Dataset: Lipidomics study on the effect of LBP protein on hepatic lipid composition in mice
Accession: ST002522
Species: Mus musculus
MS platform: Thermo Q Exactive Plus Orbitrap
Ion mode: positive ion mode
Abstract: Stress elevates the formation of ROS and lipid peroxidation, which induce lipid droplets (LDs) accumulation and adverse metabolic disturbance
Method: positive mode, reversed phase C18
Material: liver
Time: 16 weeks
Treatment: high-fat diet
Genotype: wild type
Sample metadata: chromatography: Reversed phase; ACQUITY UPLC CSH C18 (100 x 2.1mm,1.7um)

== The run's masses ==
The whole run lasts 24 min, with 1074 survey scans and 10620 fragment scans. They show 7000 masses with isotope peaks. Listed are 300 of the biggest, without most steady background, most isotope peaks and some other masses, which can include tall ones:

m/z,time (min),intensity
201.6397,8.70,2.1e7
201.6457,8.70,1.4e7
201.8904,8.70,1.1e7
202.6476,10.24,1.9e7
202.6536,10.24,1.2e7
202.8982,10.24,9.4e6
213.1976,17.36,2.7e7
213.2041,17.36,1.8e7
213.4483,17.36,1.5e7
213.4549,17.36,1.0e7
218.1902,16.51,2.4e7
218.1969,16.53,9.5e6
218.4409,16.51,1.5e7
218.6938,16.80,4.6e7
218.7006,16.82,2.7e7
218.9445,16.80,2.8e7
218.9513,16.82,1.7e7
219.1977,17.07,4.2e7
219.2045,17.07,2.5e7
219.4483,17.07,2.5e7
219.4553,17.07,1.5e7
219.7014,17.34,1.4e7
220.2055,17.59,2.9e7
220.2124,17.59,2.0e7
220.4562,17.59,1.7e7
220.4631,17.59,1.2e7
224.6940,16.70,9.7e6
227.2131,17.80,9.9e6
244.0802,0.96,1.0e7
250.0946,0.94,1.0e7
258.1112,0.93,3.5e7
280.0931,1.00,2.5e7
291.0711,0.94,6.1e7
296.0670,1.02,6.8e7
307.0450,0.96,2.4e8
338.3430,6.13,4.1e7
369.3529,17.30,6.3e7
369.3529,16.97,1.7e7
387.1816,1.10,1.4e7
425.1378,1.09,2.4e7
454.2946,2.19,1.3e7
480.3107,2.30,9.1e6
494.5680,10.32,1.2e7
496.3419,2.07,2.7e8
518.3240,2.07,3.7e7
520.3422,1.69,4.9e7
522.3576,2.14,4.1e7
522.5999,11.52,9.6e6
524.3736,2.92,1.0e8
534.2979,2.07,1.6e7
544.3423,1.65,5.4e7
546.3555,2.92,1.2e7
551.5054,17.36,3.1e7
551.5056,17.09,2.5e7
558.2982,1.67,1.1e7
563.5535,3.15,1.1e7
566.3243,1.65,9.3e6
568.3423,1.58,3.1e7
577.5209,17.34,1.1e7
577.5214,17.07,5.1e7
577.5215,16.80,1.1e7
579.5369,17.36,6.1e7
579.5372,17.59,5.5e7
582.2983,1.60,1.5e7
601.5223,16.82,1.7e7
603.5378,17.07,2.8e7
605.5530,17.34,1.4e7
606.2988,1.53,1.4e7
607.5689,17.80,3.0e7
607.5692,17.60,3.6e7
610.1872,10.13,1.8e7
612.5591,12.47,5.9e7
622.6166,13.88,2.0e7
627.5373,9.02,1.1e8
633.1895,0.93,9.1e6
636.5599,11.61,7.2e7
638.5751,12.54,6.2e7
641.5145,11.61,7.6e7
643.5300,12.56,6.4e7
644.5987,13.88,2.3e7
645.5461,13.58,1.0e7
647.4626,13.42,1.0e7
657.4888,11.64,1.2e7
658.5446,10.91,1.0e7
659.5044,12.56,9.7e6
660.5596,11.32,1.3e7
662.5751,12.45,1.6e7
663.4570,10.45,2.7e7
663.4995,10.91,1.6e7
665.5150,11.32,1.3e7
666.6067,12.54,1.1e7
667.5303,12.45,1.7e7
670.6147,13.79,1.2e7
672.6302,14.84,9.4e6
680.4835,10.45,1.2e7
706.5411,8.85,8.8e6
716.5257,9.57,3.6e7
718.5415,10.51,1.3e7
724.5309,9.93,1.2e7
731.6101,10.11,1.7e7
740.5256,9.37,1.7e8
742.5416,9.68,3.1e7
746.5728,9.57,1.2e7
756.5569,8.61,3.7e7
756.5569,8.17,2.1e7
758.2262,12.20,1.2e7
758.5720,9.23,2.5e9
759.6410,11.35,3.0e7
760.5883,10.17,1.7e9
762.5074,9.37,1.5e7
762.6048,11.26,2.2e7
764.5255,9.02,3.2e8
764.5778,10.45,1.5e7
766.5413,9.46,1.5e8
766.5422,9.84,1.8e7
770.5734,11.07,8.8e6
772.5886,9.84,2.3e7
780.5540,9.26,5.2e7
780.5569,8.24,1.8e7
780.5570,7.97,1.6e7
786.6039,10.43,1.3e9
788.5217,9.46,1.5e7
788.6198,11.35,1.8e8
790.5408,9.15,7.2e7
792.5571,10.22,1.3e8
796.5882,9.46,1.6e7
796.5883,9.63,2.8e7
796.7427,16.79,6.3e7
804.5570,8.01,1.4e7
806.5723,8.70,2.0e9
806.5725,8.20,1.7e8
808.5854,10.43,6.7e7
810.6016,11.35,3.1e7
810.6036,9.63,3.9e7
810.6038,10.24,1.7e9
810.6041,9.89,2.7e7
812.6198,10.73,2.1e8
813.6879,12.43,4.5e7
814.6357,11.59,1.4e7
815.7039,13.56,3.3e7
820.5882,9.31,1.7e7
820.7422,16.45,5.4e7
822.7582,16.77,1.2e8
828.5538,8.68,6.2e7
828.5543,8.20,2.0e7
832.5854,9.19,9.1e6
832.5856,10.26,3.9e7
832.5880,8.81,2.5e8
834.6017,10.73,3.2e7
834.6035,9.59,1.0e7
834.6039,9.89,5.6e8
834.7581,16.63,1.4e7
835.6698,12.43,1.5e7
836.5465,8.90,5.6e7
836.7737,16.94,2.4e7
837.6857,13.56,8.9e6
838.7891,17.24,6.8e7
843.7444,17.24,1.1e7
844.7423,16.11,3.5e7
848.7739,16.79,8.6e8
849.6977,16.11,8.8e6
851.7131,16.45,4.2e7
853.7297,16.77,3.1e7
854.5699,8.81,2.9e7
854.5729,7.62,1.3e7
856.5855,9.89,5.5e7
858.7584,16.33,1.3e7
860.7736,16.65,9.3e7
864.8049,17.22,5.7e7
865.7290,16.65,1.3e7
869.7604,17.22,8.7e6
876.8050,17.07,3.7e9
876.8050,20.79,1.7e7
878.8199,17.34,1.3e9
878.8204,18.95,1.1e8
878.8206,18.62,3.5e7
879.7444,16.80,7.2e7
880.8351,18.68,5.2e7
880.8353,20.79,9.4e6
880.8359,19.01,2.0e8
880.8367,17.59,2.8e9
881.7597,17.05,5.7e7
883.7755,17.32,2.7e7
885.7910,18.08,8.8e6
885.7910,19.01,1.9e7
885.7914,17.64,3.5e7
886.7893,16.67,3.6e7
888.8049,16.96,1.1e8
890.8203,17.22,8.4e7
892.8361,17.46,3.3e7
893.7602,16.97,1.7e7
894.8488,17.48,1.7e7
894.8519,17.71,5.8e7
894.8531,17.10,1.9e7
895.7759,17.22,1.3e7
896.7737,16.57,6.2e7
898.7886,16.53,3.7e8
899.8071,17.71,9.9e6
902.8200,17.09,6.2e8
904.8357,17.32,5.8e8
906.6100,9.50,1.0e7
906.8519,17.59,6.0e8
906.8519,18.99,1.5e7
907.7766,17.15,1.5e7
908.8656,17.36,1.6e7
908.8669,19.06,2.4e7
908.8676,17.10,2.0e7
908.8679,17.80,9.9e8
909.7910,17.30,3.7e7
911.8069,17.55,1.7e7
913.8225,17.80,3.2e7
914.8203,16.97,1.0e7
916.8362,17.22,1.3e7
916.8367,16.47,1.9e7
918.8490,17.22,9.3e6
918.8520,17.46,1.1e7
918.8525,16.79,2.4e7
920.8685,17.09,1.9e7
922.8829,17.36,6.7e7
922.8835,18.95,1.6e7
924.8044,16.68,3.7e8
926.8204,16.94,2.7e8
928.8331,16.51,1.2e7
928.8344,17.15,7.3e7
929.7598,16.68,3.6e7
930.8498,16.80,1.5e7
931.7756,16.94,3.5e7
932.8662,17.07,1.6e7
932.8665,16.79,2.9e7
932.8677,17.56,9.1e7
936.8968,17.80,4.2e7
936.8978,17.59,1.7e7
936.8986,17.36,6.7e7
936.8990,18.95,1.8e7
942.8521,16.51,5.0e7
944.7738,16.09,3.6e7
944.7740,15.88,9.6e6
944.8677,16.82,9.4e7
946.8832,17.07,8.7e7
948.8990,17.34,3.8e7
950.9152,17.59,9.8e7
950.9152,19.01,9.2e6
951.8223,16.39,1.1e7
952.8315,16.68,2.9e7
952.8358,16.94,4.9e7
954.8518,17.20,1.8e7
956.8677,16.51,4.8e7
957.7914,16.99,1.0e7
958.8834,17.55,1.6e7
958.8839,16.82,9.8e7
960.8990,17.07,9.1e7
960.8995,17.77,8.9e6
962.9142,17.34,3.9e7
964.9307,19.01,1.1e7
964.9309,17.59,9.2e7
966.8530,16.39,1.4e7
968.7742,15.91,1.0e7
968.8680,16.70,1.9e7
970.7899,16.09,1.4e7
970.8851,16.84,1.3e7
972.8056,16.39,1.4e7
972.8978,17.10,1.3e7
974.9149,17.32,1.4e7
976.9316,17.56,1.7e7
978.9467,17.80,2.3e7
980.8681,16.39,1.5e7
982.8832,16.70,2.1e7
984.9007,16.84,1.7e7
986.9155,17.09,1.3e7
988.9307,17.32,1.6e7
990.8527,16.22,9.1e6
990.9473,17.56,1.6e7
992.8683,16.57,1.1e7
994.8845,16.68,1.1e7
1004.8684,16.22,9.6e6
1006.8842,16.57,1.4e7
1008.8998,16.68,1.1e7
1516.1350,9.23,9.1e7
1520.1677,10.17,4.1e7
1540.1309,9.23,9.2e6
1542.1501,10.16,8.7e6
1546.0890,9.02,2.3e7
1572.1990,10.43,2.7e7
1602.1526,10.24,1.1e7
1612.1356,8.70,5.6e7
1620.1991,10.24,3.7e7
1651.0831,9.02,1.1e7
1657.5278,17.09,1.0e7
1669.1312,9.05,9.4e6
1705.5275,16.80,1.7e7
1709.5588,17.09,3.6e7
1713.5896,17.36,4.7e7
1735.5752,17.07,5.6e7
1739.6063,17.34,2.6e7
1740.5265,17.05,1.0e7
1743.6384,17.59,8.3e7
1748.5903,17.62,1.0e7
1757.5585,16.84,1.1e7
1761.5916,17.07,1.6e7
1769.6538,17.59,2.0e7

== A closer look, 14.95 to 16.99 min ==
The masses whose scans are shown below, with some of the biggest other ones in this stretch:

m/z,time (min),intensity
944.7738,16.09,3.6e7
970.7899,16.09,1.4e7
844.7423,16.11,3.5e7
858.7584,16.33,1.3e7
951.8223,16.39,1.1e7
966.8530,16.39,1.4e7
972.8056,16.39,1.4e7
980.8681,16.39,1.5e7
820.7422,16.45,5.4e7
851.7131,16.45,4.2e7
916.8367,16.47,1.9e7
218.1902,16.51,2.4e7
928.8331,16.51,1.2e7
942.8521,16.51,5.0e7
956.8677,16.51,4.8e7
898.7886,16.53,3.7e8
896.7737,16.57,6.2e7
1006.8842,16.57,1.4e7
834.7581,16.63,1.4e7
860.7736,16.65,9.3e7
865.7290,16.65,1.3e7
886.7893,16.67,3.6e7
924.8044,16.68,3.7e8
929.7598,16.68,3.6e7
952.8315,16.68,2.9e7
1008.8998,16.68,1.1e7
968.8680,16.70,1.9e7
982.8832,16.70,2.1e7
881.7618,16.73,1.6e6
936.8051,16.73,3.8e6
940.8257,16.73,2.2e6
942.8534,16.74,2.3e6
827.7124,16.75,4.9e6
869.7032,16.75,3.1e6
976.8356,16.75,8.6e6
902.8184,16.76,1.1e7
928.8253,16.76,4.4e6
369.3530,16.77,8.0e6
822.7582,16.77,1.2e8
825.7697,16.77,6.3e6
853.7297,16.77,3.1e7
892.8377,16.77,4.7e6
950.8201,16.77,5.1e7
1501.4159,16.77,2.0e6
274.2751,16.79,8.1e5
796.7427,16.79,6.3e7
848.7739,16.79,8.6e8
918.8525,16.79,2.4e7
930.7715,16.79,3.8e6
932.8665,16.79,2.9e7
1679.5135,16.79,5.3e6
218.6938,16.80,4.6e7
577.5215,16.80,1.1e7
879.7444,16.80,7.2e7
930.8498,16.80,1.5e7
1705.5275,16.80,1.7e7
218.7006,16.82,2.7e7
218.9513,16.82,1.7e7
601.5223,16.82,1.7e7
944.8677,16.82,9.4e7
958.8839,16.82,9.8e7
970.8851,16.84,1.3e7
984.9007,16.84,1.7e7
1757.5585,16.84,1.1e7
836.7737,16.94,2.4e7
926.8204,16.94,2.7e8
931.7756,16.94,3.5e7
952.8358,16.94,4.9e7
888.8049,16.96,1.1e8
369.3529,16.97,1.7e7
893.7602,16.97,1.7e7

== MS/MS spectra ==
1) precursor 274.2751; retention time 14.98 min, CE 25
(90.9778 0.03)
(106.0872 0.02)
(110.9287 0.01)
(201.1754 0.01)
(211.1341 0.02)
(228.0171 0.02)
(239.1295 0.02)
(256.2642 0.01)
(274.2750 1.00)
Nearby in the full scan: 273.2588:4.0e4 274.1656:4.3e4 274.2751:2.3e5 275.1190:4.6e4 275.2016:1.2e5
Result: Tentative composition C16H36NO2+.

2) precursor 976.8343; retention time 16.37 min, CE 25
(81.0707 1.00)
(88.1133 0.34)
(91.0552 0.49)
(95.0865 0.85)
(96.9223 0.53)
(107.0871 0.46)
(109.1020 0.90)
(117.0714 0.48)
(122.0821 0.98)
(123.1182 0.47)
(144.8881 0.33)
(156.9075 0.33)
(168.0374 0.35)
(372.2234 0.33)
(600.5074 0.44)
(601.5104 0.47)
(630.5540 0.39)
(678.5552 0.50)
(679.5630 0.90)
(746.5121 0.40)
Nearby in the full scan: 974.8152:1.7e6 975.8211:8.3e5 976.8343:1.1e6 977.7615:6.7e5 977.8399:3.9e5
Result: The ion is C63H110NO6+. Likely class: Glycerolipids. This scan alone may not settle the call.
Annotated peaks:
- 81.0707: C6H9+
- 91.0552: C7H7+
- 95.0865: C7H11+
- 107.0871: C8H11+
- 109.1020: C8H13+
- 117.0714: C9H9+
- 123.1182: C9H15+
- 601.5104: C38H67NO4+•

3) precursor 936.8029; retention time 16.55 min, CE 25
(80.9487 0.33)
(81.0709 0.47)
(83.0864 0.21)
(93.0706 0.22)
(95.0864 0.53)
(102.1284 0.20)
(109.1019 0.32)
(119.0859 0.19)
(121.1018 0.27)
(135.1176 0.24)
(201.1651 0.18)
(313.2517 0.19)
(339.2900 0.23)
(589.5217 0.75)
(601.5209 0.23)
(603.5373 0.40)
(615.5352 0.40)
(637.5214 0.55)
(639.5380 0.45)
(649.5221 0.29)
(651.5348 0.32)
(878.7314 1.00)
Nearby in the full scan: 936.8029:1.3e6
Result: The ion is C60H106NO6+. Likely class: Glycerolipids.
Annotated peaks:
- 81.0709: C6H9+
- 83.0864: C6H11+
- 93.0706: C7H9+
- 95.0864: C7H11+
- 109.1019: C8H13+
- 119.0859: C9H11+
- 121.1018: C9H13+
- 135.1176: C10H15+
- 201.1651: C15H21+
- 589.5217: C38H69O4+
- 639.5380: C42H71O4+
- 649.5221: C43H69O4+
- 878.7314: C56H96NO6+ loss of C4H10

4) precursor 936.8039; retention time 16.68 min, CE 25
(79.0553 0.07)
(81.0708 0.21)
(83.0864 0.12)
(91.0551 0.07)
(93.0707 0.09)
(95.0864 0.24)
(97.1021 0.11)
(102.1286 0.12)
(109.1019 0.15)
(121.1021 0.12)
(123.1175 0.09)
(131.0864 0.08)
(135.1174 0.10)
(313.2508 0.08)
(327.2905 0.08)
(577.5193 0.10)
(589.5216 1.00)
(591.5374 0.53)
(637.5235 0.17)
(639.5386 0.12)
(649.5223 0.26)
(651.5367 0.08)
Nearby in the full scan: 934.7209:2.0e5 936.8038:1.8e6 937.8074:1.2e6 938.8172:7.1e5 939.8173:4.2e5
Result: The ion is C60H106NO6+.

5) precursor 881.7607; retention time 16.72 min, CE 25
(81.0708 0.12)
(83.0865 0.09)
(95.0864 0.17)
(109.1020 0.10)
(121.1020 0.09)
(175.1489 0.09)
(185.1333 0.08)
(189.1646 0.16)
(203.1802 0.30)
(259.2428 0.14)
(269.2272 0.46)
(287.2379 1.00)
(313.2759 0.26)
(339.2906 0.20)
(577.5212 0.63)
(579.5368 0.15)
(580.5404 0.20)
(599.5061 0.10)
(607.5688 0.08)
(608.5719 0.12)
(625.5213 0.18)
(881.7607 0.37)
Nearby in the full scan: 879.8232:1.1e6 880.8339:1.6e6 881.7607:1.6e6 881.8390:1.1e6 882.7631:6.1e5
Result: The ion is C57H101O6+.

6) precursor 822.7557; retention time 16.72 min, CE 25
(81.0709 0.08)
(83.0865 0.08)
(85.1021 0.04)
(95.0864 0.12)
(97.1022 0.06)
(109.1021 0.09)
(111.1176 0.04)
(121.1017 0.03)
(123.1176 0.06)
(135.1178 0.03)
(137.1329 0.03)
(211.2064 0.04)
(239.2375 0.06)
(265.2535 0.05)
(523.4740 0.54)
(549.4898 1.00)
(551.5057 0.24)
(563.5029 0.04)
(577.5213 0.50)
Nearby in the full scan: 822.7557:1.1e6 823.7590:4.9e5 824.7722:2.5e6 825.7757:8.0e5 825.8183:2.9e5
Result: Lipid: TG 48:1 (C51H96O6, [M+NH4]+).
Annotated peaks:
- 81.0709: C6H9+
- 83.0865: C6H11+
- 85.1021: C6H13+
- 95.0864: C7H11+
- 97.1022: C7H13+
- 109.1021: C8H13+
- 123.1176: C9H15+

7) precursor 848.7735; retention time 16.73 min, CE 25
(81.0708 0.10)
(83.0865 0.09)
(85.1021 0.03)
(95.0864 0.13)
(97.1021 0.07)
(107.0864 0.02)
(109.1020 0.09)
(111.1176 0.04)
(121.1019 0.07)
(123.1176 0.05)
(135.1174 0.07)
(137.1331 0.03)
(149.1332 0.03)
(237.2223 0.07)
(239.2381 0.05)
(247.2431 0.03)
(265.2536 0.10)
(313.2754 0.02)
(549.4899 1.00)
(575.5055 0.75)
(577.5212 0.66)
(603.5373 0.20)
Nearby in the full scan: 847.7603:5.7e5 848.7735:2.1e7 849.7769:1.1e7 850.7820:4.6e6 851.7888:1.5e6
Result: [M+NH4]+ of TG 50:2, C53H98O6 (rule-based lipid annotation).
Annotated peaks:
- 81.0708: C6H9+
- 83.0865: C6H11+
- 95.0864: C7H11+
- 97.1021: C7H13+
- 109.1020: C8H13+
- 121.1019: C9H13+
- 123.1176: C9H15+
- 135.1174: C10H15+
- 239.2381: C16H31O+

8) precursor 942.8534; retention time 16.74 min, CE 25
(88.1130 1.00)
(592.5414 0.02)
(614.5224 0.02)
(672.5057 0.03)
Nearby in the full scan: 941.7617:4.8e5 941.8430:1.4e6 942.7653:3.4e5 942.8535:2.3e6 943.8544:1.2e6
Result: Tentative composition C60H112NO6+. This scan alone may not settle the call.

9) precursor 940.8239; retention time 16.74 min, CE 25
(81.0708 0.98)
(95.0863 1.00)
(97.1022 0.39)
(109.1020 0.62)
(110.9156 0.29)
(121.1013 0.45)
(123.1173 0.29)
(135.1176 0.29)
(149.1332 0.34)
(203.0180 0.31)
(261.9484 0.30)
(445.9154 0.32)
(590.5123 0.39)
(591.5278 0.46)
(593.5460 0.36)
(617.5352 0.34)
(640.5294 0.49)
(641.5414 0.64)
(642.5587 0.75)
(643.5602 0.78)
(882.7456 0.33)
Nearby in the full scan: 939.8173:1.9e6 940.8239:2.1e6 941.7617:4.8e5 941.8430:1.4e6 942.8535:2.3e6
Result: Tentative composition C60H108NO6+. Likely class: Glycerolipids. The selected precursor is its M+2 isotope peak.

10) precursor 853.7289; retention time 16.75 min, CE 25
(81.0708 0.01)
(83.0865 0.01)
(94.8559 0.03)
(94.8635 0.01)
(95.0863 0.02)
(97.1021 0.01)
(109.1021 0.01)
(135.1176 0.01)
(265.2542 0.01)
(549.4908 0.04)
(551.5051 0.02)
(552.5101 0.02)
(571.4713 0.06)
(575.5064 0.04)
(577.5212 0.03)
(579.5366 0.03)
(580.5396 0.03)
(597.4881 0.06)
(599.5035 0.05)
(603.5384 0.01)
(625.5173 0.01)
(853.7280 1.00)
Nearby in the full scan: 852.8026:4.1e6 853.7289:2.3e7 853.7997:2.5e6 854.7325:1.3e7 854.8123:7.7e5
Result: Appears at about the same time as scan 7, and the two masses fit one molecule, C53H98O6, as [M+NH4]+ there and [M+Na]+ here. The ion is then C53H98NaO6+.
Annotated peaks:
- 81.0708: C6H9+
- 83.0865: C6H11+
- 95.0863: C7H11+
- 97.1021: C7H13+
- 109.1021: C8H13+
- 135.1176: C10H15+
- 265.2542: C18H33O+
- 551.5051: C33H68NaO4+
- 577.5212: C35H70NaO4+
- 579.5366: C35H72NaO4+
- 597.4881: C37H66NaO4+
- 853.7280: precursor

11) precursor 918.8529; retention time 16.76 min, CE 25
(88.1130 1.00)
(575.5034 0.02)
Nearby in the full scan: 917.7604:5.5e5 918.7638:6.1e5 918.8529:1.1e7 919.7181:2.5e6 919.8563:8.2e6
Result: Tentative composition C58H112NO6+.

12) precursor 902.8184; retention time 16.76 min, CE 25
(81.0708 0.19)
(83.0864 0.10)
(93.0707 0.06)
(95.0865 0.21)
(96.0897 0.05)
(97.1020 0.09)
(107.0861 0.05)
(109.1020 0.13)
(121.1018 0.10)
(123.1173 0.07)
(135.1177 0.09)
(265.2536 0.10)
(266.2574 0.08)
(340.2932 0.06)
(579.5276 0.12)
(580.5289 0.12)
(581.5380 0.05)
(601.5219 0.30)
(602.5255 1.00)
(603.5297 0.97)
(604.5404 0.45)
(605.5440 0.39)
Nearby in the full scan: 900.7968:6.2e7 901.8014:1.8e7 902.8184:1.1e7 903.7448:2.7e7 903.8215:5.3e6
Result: The ion is C57H108NO6+. This scan alone may not settle the call.

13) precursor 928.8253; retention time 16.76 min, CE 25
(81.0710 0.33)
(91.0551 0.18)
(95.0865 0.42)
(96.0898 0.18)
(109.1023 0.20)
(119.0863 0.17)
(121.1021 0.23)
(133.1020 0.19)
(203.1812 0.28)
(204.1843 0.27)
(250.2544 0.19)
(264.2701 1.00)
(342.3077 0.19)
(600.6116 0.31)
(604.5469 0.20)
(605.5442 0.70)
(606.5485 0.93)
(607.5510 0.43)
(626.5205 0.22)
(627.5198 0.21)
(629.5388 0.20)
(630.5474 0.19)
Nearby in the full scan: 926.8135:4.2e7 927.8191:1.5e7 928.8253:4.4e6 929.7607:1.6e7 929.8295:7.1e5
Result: Tentative composition C59H108NO6+. Likely class: Glycerolipids. The selected precursor is its M+2 isotope peak.

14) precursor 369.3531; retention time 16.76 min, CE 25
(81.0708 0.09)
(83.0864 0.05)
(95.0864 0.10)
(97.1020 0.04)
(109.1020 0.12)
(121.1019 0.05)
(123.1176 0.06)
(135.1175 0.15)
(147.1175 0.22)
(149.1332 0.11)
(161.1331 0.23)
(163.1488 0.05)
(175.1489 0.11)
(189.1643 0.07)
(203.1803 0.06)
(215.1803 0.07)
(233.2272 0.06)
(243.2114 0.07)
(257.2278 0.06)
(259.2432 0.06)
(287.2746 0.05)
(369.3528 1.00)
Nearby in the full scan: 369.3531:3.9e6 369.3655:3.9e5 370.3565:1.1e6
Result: [M+H-H2O]+ of C27H46O; a weak lead is Cholesterol, CC(C)CCCC(C)C1CCC2C3CC=C4CC(O)CCC4(C)C3CCC12C or something close to it. Likely class: Steroids and steroid derivatives.
Possible structures for C27H46O [M+H-H2O]+ (probability):
- 43% Cholesterol, CC(C)CCCC(C)C1CCC2C3CC=C4CC(O)CCC4(C)C3CCC12C
- 57% other
Annotated peaks:
- 81.0708: C6H9+
- 83.0864: C6H11+
- 95.0864: C7H11+
- 97.1020: C7H13+
- 109.1020: C8H13+
- 121.1019: C9H13+
- 123.1176: C9H15+
- 135.1175: C10H15+
- 147.1175: C11H15+
- 149.1332: C11H17+
- 161.1331: C12H17+
- 163.1488: C12H19+
- 175.1489: C13H19+
- 203.1803: C15H23+
- 215.1803: C16H23+
- 257.2278: C19H29+
- 369.3528: precursor

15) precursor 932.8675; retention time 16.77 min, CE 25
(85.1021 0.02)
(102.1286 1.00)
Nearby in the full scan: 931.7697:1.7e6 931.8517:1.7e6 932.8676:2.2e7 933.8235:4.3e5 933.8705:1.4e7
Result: Tentative composition C59H114NO6+. Likely class: Glycerolipids. This scan alone may not settle the call.

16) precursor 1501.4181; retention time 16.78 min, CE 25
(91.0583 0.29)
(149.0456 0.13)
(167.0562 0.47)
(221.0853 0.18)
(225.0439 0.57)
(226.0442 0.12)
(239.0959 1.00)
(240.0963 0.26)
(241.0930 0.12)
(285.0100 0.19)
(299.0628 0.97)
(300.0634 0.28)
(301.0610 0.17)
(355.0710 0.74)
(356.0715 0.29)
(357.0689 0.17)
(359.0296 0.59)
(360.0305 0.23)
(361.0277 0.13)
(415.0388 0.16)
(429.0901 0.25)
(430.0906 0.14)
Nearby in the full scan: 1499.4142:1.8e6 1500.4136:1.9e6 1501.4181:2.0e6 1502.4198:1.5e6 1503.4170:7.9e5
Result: Likely siloxane background ion.

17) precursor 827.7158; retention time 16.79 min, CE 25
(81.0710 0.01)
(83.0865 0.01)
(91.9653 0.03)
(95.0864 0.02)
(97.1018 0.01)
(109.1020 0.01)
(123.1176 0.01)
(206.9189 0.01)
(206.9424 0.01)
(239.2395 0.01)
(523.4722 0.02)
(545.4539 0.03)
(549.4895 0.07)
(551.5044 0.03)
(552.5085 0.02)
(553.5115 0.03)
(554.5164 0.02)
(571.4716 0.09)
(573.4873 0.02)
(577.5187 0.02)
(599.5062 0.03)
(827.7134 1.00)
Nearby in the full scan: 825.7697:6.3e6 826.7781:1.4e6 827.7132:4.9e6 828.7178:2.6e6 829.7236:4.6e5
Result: Appears at about the same time as scan 6, and together they fit one molecule, C51H96O6, as [M+NH4]+ there and [M+Na]+ here. That would make the ion C51H96NaO6+.

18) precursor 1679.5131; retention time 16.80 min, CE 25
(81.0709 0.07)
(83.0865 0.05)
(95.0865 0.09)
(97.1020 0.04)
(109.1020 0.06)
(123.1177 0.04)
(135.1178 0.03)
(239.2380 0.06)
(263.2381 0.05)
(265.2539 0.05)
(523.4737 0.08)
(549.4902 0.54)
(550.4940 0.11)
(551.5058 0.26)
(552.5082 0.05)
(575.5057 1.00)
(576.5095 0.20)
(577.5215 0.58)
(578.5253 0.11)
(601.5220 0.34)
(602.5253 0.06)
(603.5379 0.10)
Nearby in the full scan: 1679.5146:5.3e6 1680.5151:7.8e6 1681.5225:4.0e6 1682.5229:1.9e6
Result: Appears at about the same time as scan 7, and the two masses fit one molecule, C53H98O6, as [M+NH4]+ there and [2M+NH4]+ here. That would make the ion C106H200NO12+.

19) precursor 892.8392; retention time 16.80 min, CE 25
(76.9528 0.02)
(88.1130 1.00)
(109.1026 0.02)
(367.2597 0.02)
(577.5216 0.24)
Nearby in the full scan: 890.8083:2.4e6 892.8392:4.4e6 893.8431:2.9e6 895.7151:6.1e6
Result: Tentative composition C56H110NO6+. Likely class: Glycerolipids.

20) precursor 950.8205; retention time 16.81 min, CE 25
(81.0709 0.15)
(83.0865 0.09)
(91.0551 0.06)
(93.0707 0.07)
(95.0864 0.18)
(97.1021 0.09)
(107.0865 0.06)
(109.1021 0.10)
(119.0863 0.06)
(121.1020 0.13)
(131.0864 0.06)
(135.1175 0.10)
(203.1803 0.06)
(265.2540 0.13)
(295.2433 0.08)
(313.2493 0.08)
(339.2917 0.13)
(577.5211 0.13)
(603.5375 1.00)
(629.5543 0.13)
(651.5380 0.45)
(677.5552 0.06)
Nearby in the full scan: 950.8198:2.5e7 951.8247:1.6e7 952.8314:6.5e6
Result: Level 3: TG 58:7 | C61H104O6 | [M+NH4]+.
Annotated peaks:
- 81.0709: C6H9+
- 83.0865: C6H11+
- 91.0551: C7H7+
- 93.0707: C7H9+
- 95.0864: C7H11+
- 97.1021: C7H13+
- 107.0865: C8H11+
- 109.1021: C8H13+
- 119.0863: C9H11+
- 121.1020: C9H13+
- 131.0864: C10H11+
- 135.1175: C10H15+
- 203.1803: C15H23+
- 265.2540: C18H33O+
- 339.2917: C21H39O3+
- 603.5375: C39H71O4+
- 629.5543: C41H73O4+
- 651.5380: C43H71O4+
- 677.5552: C45H73O4+

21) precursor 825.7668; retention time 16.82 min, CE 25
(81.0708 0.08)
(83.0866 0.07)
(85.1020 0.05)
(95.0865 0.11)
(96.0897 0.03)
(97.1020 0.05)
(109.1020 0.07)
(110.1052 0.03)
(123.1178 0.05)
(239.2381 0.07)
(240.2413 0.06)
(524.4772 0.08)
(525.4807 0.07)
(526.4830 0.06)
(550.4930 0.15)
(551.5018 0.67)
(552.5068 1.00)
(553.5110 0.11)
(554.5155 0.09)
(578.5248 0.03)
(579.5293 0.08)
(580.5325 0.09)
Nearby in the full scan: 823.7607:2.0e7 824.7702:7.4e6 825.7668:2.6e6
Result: By mass alone: 123.1178 C9H15+, 109.1020 C8H13+, 95.0865 C7H11+, 83.0866 C6H11+, 81.0708 C6H9+. No confident formula. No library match.

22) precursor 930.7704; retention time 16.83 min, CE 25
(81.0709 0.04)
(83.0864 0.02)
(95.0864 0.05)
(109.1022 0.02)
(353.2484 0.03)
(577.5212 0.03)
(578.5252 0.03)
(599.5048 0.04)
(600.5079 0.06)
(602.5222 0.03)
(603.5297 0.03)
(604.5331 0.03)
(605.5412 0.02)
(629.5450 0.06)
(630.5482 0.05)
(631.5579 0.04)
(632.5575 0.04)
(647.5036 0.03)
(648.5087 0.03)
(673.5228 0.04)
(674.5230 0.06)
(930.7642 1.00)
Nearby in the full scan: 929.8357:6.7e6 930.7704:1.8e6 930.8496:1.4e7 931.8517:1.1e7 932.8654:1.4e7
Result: By mass alone: 109.1022 C8H13+, 95.0864 C7H11+, 83.0864 C6H11+, 81.0709 C6H9+. No confident formula. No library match. The spectrum may be mixed.

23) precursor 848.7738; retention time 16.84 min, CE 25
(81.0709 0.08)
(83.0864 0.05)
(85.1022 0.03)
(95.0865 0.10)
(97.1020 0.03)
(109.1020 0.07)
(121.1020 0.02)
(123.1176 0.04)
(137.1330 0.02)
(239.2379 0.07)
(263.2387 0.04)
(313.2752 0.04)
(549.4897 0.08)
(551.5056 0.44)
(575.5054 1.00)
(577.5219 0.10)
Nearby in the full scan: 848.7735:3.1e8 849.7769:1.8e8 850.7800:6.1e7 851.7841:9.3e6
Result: [M+NH4]+ of TG 50:2, C53H98O6 (rule-based lipid annotation).
Annotated peaks:
- 81.0709: C6H9+
- 83.0864: C6H11+
- 95.0865: C7H11+
- 109.1020: C8H13+
- 123.1176: C9H15+
- 263.2387: C18H31O+
- 577.5219: C37H69O4+

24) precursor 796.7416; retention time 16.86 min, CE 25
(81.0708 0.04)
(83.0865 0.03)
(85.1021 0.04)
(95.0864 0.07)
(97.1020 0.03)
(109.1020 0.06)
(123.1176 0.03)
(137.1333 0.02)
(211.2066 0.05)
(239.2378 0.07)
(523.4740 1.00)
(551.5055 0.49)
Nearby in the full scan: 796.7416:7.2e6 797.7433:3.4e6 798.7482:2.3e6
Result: triacylglycerol; TG 46:0; C49H94O6; [M+NH4]+.
Annotated peaks:
- 81.0708: C6H9+
- 85.1021: C6H13+
- 95.0864: C7H11+
- 109.1020: C8H13+
- 211.2066: C14H27O+

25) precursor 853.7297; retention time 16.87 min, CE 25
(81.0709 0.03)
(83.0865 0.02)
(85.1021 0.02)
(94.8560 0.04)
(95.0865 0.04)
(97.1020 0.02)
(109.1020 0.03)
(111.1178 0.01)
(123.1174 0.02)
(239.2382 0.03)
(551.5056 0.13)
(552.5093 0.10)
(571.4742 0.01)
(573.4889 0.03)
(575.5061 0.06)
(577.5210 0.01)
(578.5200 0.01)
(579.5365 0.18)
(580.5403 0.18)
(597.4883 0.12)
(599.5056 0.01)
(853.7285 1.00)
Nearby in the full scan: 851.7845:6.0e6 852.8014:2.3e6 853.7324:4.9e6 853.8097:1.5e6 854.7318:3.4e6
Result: Appears at about the same time as scan 7, and together they fit one molecule, C53H98O6, as [M+NH4]+ there and [M+Na]+ here. That would make the ion C53H98NaO6+.
Annotated peaks:
- 81.0709: C6H9+
- 83.0865: C6H11+
- 85.1021: C6H13+
- 95.0865: C7H11+
- 97.1020: C7H13+
- 109.1020: C8H13+
- 111.1178: C8H15+
- 123.1174: C9H15+
- 239.2382: C16H31O+
- 551.5056: C33H68NaO4+
- 571.4742: C35H64NaO4+
- 573.4889: C35H66NaO4+
- 577.5210: C35H70NaO4+
- 579.5365: C35H72NaO4+
- 597.4883: C37H66NaO4+
- 599.5056: C37H68NaO4+
- 853.7285: precursor

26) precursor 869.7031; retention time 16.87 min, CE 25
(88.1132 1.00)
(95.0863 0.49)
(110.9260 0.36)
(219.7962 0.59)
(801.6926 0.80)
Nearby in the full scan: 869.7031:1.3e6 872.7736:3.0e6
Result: The ion is C53H98KO6+. This ion alone may not settle the call.

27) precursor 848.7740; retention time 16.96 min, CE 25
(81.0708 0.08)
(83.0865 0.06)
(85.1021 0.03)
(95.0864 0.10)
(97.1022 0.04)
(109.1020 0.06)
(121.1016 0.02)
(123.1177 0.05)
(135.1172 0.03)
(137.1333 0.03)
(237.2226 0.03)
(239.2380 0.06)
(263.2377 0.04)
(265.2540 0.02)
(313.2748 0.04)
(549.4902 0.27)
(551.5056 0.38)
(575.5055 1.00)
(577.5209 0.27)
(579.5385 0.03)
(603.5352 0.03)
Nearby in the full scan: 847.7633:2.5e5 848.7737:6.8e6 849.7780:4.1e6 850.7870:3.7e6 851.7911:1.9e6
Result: Level 3: TG 50:2 | C53H98O6 | [M+NH4]+.
Annotated peaks:
- 81.0708: C6H9+
- 83.0865: C6H11+
- 95.0864: C7H11+
- 97.1022: C7H13+
- 109.1020: C8H13+
- 123.1177: C9H15+
- 239.2380: C16H31O+

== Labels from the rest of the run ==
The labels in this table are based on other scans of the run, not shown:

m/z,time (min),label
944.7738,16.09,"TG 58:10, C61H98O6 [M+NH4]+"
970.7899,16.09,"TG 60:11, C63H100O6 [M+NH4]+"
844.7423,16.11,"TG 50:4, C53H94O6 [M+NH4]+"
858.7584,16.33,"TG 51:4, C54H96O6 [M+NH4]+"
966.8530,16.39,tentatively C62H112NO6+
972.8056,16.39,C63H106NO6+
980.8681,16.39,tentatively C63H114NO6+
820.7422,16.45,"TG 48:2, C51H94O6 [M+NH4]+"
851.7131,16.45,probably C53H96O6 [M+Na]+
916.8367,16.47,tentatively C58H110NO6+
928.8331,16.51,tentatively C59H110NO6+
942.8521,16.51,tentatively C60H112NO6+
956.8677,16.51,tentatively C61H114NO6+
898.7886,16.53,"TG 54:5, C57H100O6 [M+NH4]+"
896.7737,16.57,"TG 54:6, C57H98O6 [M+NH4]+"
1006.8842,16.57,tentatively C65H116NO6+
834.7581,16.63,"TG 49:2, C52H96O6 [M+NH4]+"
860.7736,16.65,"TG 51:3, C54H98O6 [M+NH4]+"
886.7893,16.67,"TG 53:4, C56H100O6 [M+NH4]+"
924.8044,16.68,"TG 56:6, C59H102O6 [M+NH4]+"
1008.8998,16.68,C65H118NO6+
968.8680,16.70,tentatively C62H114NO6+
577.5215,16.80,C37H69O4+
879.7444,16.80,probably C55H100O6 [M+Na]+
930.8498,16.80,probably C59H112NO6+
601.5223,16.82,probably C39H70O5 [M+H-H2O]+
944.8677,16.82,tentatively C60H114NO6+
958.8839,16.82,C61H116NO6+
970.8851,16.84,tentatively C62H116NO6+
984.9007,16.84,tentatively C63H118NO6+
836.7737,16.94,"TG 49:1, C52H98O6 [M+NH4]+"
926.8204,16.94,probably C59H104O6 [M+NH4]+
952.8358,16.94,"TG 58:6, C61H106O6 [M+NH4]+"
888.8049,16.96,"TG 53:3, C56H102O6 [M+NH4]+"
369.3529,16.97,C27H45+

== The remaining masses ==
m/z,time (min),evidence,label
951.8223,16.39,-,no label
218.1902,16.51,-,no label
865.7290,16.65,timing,probably [M+Na]+ of the molecule that gives 860.7736 (TG 51:3)
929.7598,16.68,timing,probably [M+Na]+ of the molecule that gives 924.8044 (TG 56:6)
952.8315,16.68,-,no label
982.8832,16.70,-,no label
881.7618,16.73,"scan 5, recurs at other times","probably C57H101O6+ (perhaps background, or a peak's tail)"
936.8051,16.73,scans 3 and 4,C60H106NO6+
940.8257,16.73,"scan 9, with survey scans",probably an isotope peak of 939.8177
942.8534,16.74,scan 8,tentatively C60H112NO6+
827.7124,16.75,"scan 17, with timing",probably [M+Na]+ of the molecule that gives 822.7582 (TG 48:1)
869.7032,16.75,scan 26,probably C53H98KO6+
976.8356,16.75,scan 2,probably C63H110NO6+
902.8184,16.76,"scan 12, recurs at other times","probably C57H108NO6+ (perhaps background, or a peak's tail)"
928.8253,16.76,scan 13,perhaps an isotope peak of C59H108NO6+
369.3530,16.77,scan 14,"tentatively Cholesterol or an isomer, C27H46O [M+H-H2O]+"
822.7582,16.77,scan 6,"TG 48:1, C51H96O6 [M+NH4]+"
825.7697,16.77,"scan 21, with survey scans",probably an isotope peak of 822.7582
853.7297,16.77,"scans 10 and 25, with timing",probably [M+Na]+ of the molecule that gives 848.7739 (TG 50:2)
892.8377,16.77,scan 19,tentatively C56H110NO6+
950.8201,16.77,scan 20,"TG 58:7, C61H104O6 [M+NH4]+"
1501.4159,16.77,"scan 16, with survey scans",probably an isotope peak of 1499.4124
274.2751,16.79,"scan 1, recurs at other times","tentatively C16H36NO2+ (perhaps background, or a peak's tail)"
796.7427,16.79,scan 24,"TG 46:0, C49H94O6 [M+NH4]+"
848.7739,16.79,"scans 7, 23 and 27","TG 50:2, C53H98O6 [M+NH4]+"
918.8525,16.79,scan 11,tentatively C58H112NO6+
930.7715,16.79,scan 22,no label
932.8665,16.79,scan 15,tentatively C59H114NO6+
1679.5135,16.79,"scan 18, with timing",probably [2M+NH4]+ of the molecule that gives 848.7739 (TG 50:2)
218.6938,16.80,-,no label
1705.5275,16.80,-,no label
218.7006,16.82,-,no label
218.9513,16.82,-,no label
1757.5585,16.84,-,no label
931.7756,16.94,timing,probably [M+Na]+ of the molecule that gives 926.8204 (C59H104O6)
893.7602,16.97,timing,probably [M+Na]+ of the molecule that gives 888.8049 (TG 53:3)

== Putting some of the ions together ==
- At 16.65 min, 2 masses probably come from one molecule, TG 51:3 (C54H98O6): 860.7736 [M+NH4]+ and 865.7290 [M+Na]+.
- At 16.68 min, 2 masses probably come from one molecule, TG 56:6 (C59H102O6): 924.8044 [M+NH4]+ and 929.7598 [M+Na]+.
- At 16.77 min, 2 masses probably come from one molecule, TG 48:1 (C51H96O6): 822.7582 [M+NH4]+ and 827.7124 [M+Na]+.
- At 16.79 min, 3 masses probably come from one molecule, TG 50:2 (C53H98O6): 848.7739 [M+NH4]+, 853.7297 [M+Na]+ and 1679.5135 [2M+NH4]+.
- At 16.94 min, 2 masses probably come from one molecule, C59H104O6: 926.8204 [M+NH4]+ and 931.7756 [M+Na]+.
- At 16.96 min, 2 masses probably come from one molecule, TG 53:3 (C56H102O6): 888.8049 [M+NH4]+ and 893.7602 [M+Na]+.